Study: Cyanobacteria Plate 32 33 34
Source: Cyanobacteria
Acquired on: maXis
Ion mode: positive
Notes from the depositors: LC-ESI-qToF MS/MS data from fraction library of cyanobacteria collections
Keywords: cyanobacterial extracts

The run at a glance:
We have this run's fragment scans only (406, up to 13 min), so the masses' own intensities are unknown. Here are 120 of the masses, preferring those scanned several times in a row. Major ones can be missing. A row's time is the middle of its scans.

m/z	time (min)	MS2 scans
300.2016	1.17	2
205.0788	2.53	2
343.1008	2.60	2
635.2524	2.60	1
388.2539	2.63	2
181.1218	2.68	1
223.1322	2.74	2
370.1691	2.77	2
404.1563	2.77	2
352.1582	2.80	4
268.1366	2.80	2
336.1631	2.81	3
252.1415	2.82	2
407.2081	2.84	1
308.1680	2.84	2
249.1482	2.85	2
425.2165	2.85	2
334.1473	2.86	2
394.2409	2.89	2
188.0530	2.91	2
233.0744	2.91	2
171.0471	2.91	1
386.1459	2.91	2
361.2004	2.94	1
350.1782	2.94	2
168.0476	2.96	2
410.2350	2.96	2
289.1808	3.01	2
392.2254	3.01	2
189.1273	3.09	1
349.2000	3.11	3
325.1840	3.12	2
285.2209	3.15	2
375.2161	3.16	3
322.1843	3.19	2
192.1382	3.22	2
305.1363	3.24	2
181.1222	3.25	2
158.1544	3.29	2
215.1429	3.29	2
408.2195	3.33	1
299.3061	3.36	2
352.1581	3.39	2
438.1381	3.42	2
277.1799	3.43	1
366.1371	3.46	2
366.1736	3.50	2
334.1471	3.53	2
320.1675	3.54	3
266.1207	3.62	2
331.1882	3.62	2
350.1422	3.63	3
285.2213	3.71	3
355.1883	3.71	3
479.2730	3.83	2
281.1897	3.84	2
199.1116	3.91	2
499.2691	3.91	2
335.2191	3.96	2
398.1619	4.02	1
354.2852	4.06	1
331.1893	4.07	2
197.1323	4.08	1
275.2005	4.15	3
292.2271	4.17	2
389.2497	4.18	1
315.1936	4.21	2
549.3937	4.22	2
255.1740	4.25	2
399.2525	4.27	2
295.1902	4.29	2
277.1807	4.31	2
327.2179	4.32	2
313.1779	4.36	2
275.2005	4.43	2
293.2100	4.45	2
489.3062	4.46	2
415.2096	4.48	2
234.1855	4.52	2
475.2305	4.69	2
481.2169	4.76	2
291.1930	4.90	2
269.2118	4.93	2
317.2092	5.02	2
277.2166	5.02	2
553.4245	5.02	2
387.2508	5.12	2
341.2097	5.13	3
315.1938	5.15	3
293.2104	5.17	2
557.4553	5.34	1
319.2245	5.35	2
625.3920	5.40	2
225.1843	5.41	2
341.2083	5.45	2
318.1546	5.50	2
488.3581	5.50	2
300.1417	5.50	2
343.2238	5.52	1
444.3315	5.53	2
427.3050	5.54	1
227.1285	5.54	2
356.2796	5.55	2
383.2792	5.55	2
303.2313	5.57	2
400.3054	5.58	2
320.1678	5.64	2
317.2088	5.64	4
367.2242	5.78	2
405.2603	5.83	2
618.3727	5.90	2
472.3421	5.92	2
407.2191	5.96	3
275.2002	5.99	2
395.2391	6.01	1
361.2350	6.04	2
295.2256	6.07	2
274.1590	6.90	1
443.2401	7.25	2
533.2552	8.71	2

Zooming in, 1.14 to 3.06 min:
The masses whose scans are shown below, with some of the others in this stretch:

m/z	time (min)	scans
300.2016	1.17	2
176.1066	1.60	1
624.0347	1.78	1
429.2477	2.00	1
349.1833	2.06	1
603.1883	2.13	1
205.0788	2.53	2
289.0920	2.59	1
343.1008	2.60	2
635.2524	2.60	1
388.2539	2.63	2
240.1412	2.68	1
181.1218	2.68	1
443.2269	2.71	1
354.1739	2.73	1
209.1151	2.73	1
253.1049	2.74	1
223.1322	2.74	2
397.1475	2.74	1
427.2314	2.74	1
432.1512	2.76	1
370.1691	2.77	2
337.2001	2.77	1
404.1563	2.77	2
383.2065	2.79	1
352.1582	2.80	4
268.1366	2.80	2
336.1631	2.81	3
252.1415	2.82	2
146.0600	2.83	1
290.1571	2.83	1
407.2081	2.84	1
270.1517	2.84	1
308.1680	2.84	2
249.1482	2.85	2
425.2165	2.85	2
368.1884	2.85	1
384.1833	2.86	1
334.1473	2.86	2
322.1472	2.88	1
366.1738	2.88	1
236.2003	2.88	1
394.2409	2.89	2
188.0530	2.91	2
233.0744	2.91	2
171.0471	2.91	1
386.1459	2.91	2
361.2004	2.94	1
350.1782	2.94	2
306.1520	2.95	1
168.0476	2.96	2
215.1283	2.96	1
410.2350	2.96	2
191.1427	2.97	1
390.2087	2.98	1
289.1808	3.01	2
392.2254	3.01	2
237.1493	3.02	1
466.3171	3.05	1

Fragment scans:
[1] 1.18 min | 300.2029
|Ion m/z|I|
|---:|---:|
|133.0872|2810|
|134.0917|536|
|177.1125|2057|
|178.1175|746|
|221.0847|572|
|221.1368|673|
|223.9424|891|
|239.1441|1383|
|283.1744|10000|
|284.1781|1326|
[M+NH4]+ of C12H26O7, probably Hexaethylene glycol, OCCOCCOCCOCCOCCOCCO. This scan alone may not settle the call.
Fragment ions:
  m/z 221.1368 C10H21O5+
  m/z 283.1744 C12H27O7+
Chance of each structure for C12H26O7 [M+NH4]+:
  Hexaethylene glycol, OCCOCCOCCOCCOCCOCCO 71%
  something else 29%

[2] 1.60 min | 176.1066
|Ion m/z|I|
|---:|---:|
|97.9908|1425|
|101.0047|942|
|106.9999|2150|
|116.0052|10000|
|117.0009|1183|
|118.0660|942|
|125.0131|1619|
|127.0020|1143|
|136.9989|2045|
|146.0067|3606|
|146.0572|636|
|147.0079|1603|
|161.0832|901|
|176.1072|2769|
Low-mass fragments fit 118.0660 C8H8N+.

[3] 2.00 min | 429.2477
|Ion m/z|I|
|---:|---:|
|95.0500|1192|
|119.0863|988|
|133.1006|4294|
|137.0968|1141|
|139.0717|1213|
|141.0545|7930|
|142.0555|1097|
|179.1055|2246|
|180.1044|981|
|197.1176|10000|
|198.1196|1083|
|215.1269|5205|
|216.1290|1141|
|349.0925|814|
Composition C22H37O8+; not identified further.
Fragment ions:
  m/z 95.0500 C6H7O+
  m/z 119.0863 C9H11+
  m/z 137.0968 C9H13O+
  m/z 141.0545 C7H9O3+
  m/z 179.1055 C11H15O2+
  m/z 197.1176 C11H17O3+
  m/z 215.1269 C11H19O4+

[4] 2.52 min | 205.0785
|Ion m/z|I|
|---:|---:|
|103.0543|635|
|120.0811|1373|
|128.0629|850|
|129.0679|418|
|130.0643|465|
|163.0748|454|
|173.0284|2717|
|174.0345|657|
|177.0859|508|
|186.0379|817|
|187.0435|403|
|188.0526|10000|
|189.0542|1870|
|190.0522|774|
Mass differences fit NH3 to 188.0526. Formula candidates: C11H13N2S+, score 0.77. Top candidate: [M+H]+ of C11H12N2S. If C11H13N2S+: assigned product ions: 188.0526 C11H10NS+, 130.0643 C9H8N+, 120.0811 C8H10N+, 103.0543 C8H7+.

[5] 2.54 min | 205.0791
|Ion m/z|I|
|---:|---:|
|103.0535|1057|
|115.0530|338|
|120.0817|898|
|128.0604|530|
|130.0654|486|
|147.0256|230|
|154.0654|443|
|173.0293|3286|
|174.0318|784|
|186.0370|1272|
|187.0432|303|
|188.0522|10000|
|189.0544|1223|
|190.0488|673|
Ion C11H13N2S+, likely [M+H]+ of C11H12N2S; structure open.
Fragment ions:
  m/z 103.0535 C8H7+
  m/z 120.0817 C8H10N+
  m/z 130.0654 C9H8N+
  m/z 154.0654 C11H8N+
  m/z 173.0293 C10H7NS+•
  m/z 188.0522 C11H10NS+
Chance of each structure for C11H12N2S [M+H]+:
  2-phenyl-1-(thiazol-2-yl)ethanamine, NC(Cc1ccccc1)c1nccs1 17%
  CC(N)(c1ccccc1)c1nccs1 (in silico) 3%
  something else 80%

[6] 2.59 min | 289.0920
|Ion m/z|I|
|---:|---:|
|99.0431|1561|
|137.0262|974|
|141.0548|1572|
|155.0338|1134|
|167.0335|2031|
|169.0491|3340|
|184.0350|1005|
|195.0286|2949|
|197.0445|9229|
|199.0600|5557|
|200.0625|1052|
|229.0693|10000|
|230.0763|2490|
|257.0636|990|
Ion C12H17O8+, likely [M+H]+ of C12H16O8; structure open.
Fragment ions:
  m/z 99.0431 C5H7O2+
  m/z 141.0548 C7H9O3+
  m/z 155.0338 C7H7O4+
  m/z 167.0335 C8H7O4+
  m/z 169.0491 C8H9O4+
  m/z 195.0286 C9H7O5+
  m/z 197.0445 C9H9O5+
  m/z 199.0600 C9H11O5+
  m/z 229.0693 C10H13O6+

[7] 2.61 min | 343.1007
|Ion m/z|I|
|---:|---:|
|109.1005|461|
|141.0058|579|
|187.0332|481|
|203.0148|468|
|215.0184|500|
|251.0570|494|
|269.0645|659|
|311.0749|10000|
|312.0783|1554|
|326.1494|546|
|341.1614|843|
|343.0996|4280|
Tentative composition C13H20NaO9+.
Fragment ions:
  m/z 109.1005 C8H13+
  m/z 203.0148 C5H8NaO7+
  m/z 215.0184 C8H7O7+
  m/z 311.0749 C12H16NaO8+
  m/z 343.0996 C13H20NaO9+ precursor

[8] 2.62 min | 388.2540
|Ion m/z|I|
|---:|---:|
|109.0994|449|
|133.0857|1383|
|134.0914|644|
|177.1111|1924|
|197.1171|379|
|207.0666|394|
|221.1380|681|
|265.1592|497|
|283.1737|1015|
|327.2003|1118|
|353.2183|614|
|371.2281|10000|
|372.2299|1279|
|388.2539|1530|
[M+NH4]+ of C16H34O9, probably Octaethylene glycol, OCCOCCOCCOCCOCCOCCOCCOCCO. Class: Organooxygen compounds.
Fragment ions:
  m/z 177.1111 C8H17O4+
  m/z 283.1737 C12H27O7+
  m/z 327.2003 C14H31O8+
  m/z 353.2183 C16H33O8+
  m/z 371.2281 C16H35O9+
  m/z 388.2539 C16H38NO9+ precursor
Chance of each structure for C16H34O9 [M+NH4]+:
  Octaethylene glycol, OCCOCCOCCOCCOCCOCCOCCOCCO 87%
  something else 13%

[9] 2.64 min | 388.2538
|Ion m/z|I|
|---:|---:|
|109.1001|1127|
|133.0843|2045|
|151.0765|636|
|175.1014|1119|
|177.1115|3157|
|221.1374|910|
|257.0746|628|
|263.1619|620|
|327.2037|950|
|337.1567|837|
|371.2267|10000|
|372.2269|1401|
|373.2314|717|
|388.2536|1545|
Tentative composition C16H38NO9+. Another ion of the same compound would help confirm this.
Fragment ions:
  m/z 109.1001 C8H13+
  m/z 177.1115 C8H17O4+
  m/z 371.2267 C16H35O9+
  m/z 388.2536 C16H38NO9+ precursor

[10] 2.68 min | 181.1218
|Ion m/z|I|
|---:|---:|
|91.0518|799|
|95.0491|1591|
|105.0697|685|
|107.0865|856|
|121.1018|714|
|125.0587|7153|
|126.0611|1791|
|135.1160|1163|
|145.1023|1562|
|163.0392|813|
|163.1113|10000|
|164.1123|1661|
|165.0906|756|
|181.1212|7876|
Ion C11H17O2+, likely [M+H]+ of C11H16O2; structure open.
Fragment ions:
  m/z 95.0491 C6H7O+
  m/z 105.0697 C8H9+
  m/z 107.0865 C8H11+
  m/z 121.1018 C9H13+
  m/z 125.0587 C7H9O2+
  m/z 135.1160 C10H15+
  m/z 163.1113 C11H15O+
  m/z 165.0906 C10H13O2+
  m/z 181.1212 C11H17O2+ precursor
Chance of each structure for C11H16O2 [M+H]+:
  3-methyl-1-(7-oxabicyclo[2.2.1]heptan-2-yl)but-2-en-1-one, CC(C)=CC(=O)C1CC2CCC1O2 10%
  2,2-dimethyl-5,6,7,8-tetrahydro-3H-chromen-4-one, CC1(C)CC(=O)C2=C(CCCC2)O1 6%
  CC(C)=CC(=O)CC1CCCC1=O (in silico) 3%
  something else 81%

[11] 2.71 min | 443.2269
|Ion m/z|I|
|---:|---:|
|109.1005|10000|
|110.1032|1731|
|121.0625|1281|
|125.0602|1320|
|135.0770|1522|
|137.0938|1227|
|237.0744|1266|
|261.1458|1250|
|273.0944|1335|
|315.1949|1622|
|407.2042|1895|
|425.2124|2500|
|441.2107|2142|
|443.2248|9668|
Mass differences fit 2 H2O to 407.2042. Low-mass fragments fit 125.0602 C7H9O2+, 109.1005 C8H13+. Formula candidates: C20H36NaO9+, score 0.38.

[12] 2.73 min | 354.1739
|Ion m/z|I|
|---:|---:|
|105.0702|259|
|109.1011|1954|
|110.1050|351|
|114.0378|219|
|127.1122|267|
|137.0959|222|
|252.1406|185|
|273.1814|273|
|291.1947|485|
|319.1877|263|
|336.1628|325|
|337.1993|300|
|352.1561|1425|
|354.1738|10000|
Tentative composition C18H28NO4S+.
Fragment ions:
  m/z 105.0702 C8H9+
  m/z 109.1011 C8H13+
  m/z 114.0378 C5H8NS+
  m/z 127.1122 C8H15O+
  m/z 137.0959 C9H13O+
  m/z 252.1406 C14H22NOS+
  m/z 291.1947 C18H27O3+
  m/z 336.1628 C18H26NO3S+
  m/z 354.1738 C18H28NO4S+ precursor

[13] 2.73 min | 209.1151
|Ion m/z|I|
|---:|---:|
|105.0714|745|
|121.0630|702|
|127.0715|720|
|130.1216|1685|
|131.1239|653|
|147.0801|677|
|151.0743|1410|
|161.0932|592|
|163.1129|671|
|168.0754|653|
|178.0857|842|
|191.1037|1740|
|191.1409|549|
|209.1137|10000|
Tentative composition C10H18NaO3+. This scan alone may not settle the call.

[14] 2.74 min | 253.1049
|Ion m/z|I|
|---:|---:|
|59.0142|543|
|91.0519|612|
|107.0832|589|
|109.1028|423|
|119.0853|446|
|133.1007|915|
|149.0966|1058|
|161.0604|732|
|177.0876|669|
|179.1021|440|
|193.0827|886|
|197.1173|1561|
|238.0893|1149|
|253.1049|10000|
Tentative composition C11H18NaO5+.
Fragment ions:
  m/z 119.0853 C9H11+
  m/z 149.0966 C10H13O+
  m/z 161.0604 C10H9O2+
  m/z 177.0876 C9H14NaO2+
  m/z 193.0827 C9H14NaO3+
  m/z 253.1049 C11H18NaO5+ precursor
Chance of each structure for C11H18O5 [M+Na]+:
  diethyl 3-oxoheptanedioate, CCOC(=O)CCCC(=O)CC(=O)OCC 10%
  3-acetyloxy-4-ethyl-5-hydroxycyclohexane-1-carboxylic acid, CCC1C(O)CC(C(=O)O)CC1OC(C)=O 6%
  something else 84%

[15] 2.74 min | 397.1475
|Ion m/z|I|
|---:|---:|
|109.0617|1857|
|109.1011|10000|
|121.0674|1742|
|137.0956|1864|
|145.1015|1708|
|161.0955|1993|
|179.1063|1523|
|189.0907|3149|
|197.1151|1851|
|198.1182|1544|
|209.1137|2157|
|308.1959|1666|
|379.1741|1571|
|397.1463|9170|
Low-mass fragments fit 109.1011 C8H13+.

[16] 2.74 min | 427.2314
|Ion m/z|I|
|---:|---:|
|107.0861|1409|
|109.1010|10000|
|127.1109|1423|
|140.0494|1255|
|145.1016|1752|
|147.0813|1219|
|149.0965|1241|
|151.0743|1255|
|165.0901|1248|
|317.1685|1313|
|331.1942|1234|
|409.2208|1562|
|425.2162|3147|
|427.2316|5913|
Mass differences fit H2O to 409.2208. Low-mass fragments fit 149.0965 C10H13O+, 109.1010 C8H13+, 107.0861 C8H11+.

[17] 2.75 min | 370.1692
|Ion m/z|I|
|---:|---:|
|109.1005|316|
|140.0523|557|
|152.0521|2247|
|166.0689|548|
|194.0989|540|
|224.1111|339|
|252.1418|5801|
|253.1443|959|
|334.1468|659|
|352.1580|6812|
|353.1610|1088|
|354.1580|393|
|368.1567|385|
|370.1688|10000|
Mass differences fit H2O to 352.1580. Formula candidates: C18H28NO5S+, score 0.78. Top candidate: [M+H]+ of C18H27NO5S. If C18H28NO5S+: peaks explained: 352.1580 C18H26NO4S+, 334.1468 C18H24NO3S+, 252.1418 C14H22NOS+, 224.1111 C12H18NOS+, 194.0989 C11H16NS+, 166.0689 C9H12NS+, 152.0521 C8H10NS+, 140.0523 C7H10NS+, 109.1005 C8H13+.

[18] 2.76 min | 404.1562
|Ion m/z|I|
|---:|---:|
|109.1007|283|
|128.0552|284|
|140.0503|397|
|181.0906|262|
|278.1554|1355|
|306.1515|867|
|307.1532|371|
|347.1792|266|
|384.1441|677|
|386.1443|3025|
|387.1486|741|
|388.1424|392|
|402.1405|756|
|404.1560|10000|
Mass differences fit H2O to 386.1443. Low-mass fragments fit 109.1007 C8H13+.

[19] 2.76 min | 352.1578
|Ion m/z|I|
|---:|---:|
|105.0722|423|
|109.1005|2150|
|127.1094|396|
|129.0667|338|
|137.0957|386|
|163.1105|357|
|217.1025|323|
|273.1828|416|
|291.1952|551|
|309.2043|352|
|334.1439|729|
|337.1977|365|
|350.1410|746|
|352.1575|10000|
Low-mass fragments fit 109.1005 C8H13+.

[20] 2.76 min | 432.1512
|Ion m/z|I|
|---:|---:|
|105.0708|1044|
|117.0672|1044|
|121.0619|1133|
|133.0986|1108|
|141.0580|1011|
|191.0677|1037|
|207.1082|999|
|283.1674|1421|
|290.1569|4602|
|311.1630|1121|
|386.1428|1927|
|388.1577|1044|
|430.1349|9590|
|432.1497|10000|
Low-mass fragments fit 105.0708 C8H9+.

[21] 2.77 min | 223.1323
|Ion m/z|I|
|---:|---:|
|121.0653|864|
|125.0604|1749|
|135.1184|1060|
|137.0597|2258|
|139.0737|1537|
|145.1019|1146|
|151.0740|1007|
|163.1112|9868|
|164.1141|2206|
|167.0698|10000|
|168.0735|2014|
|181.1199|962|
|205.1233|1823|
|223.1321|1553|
Composition C13H19O3+; not identified further.
Fragment ions:
  m/z 121.0653 C8H9O+
  m/z 125.0604 C7H9O2+
  m/z 137.0597 C8H9O2+
  m/z 163.1112 C11H15O+
  m/z 167.0698 C9H11O3+
  m/z 205.1233 C13H17O2+
  m/z 223.1321 C13H19O3+ precursor

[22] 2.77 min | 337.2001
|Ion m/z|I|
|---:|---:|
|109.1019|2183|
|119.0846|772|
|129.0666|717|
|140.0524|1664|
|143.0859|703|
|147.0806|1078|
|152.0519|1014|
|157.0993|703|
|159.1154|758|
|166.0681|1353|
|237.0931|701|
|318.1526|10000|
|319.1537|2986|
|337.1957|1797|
Low-mass fragments fit 143.0859 C11H11+, 109.1019 C8H13+.

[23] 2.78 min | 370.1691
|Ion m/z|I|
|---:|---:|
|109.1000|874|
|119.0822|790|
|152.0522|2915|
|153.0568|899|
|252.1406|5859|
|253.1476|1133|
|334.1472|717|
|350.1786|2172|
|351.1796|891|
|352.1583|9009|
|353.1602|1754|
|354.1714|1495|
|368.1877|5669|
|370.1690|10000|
Mass differences fit H2O to 352.1583.

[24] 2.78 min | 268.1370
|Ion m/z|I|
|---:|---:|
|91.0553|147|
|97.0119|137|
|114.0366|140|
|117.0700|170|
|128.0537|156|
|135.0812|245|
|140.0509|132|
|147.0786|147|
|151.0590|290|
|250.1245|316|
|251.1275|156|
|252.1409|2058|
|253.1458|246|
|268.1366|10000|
Tentative composition C14H22NO2S+.

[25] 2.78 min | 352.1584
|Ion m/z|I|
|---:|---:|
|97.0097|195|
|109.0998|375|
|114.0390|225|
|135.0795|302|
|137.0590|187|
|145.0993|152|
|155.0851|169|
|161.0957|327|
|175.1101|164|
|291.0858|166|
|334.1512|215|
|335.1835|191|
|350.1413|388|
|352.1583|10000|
Tentative composition C18H26NO4S+. Another ion of the same compound would help confirm this.
Fragment ions:
  m/z 97.0097 C5H5S+
  m/z 135.0795 C9H11O+
  m/z 137.0590 C8H9O2+
  m/z 155.0851 C12H11+
  m/z 161.0957 C11H13O+
  m/z 352.1583 C18H26NO4S+ precursor

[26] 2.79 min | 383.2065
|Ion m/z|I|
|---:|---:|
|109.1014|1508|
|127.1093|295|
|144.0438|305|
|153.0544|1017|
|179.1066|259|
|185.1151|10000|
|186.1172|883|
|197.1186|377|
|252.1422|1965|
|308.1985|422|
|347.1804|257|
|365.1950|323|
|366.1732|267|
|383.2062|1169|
Tentative composition C20H31O7+. This scan alone may not settle the call. Much of the strong signal is not assigned to this ion.

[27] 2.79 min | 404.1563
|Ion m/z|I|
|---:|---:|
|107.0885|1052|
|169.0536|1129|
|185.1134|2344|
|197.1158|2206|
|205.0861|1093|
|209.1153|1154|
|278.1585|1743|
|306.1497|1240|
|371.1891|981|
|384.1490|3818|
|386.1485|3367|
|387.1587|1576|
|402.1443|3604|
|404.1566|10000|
Mass differences fit HF to 384.1490. Formula candidates: C21H21F3N3O2+, score 0.55. Top candidate: [M+H]+ of C21H20F3N3O2. If C21H21F3N3O2+: assigned product ions: 386.1485 C21H19F3N3O+, 384.1490 C21H20F2N3O2+, 306.1497 C20H20NO2+.

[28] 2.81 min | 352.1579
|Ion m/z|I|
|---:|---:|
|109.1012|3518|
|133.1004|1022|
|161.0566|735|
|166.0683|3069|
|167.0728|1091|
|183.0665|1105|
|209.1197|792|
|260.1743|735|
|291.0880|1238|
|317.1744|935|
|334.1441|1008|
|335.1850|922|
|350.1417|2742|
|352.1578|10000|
Tentative composition C18H26NO4S+. Another ion of the same compound would help confirm this.
Fragment ions:
  m/z 109.1012 C8H13+
  m/z 166.0683 C9H12NS+
  m/z 183.0665 C12H9NO+•
  m/z 209.1197 C9H21O3S+
  m/z 352.1578 C18H26NO4S+ precursor

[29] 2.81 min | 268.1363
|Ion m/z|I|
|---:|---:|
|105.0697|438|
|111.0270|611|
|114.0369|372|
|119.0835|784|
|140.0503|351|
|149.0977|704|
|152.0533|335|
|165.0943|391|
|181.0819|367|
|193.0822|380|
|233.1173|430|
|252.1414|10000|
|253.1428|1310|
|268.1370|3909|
Tentative composition C14H22NO2S+. This scan alone may not settle the call.

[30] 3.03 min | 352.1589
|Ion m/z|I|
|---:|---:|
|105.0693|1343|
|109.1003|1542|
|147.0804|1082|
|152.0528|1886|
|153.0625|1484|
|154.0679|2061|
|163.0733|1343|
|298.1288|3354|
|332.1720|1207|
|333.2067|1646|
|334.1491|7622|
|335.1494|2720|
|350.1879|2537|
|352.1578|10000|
Mass differences fit H2O to 334.1491. Low-mass fragments fit 105.0693 C8H9+.

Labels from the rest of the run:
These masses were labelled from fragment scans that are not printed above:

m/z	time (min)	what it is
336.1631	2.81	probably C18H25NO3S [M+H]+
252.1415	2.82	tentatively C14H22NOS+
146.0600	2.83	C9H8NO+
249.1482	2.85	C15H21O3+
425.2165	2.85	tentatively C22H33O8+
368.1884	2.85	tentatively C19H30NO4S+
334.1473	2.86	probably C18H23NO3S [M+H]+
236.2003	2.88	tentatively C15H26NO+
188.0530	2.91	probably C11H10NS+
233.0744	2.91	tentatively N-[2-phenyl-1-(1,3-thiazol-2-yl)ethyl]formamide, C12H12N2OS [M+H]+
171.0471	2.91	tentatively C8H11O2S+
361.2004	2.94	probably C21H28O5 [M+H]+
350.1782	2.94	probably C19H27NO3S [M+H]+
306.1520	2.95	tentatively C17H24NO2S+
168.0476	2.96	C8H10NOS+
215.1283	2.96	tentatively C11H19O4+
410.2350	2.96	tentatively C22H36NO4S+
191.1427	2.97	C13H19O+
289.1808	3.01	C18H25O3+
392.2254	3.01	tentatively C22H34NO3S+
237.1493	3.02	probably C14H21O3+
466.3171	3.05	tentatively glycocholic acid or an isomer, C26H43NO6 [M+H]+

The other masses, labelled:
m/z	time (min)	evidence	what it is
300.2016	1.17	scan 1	likely Hexaethylene glycol, C12H26O7 [M+NH4]+, usually a lab contaminant
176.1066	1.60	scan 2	unassigned
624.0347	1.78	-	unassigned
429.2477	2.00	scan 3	C22H37O8+
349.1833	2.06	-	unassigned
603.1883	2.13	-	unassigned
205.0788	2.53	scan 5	probably C11H12N2S [M+H]+
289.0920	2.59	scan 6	probably C12H16O8 [M+H]+
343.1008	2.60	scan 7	tentatively C13H20NaO9+
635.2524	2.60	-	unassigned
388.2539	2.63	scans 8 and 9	likely Octaethylene glycol, C16H34O9 [M+NH4]+, usually a lab contaminant
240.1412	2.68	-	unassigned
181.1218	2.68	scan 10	probably C11H16O2 [M+H]+
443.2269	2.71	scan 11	unassigned
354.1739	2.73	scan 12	tentatively C18H28NO4S+
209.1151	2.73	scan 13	tentatively C10H18NaO3+
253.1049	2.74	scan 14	tentatively C11H18NaO5+
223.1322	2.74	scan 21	C13H19O3+
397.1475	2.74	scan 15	unassigned
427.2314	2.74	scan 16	unassigned
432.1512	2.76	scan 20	unassigned
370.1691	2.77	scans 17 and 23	unassigned
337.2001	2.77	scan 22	unassigned
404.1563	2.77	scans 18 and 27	unassigned
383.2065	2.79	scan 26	tentatively C20H31O7+ (the spectrum may be mixed)
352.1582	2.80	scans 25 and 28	tentatively C18H26NO4S+
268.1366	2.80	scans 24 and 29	tentatively C14H22NO2S+
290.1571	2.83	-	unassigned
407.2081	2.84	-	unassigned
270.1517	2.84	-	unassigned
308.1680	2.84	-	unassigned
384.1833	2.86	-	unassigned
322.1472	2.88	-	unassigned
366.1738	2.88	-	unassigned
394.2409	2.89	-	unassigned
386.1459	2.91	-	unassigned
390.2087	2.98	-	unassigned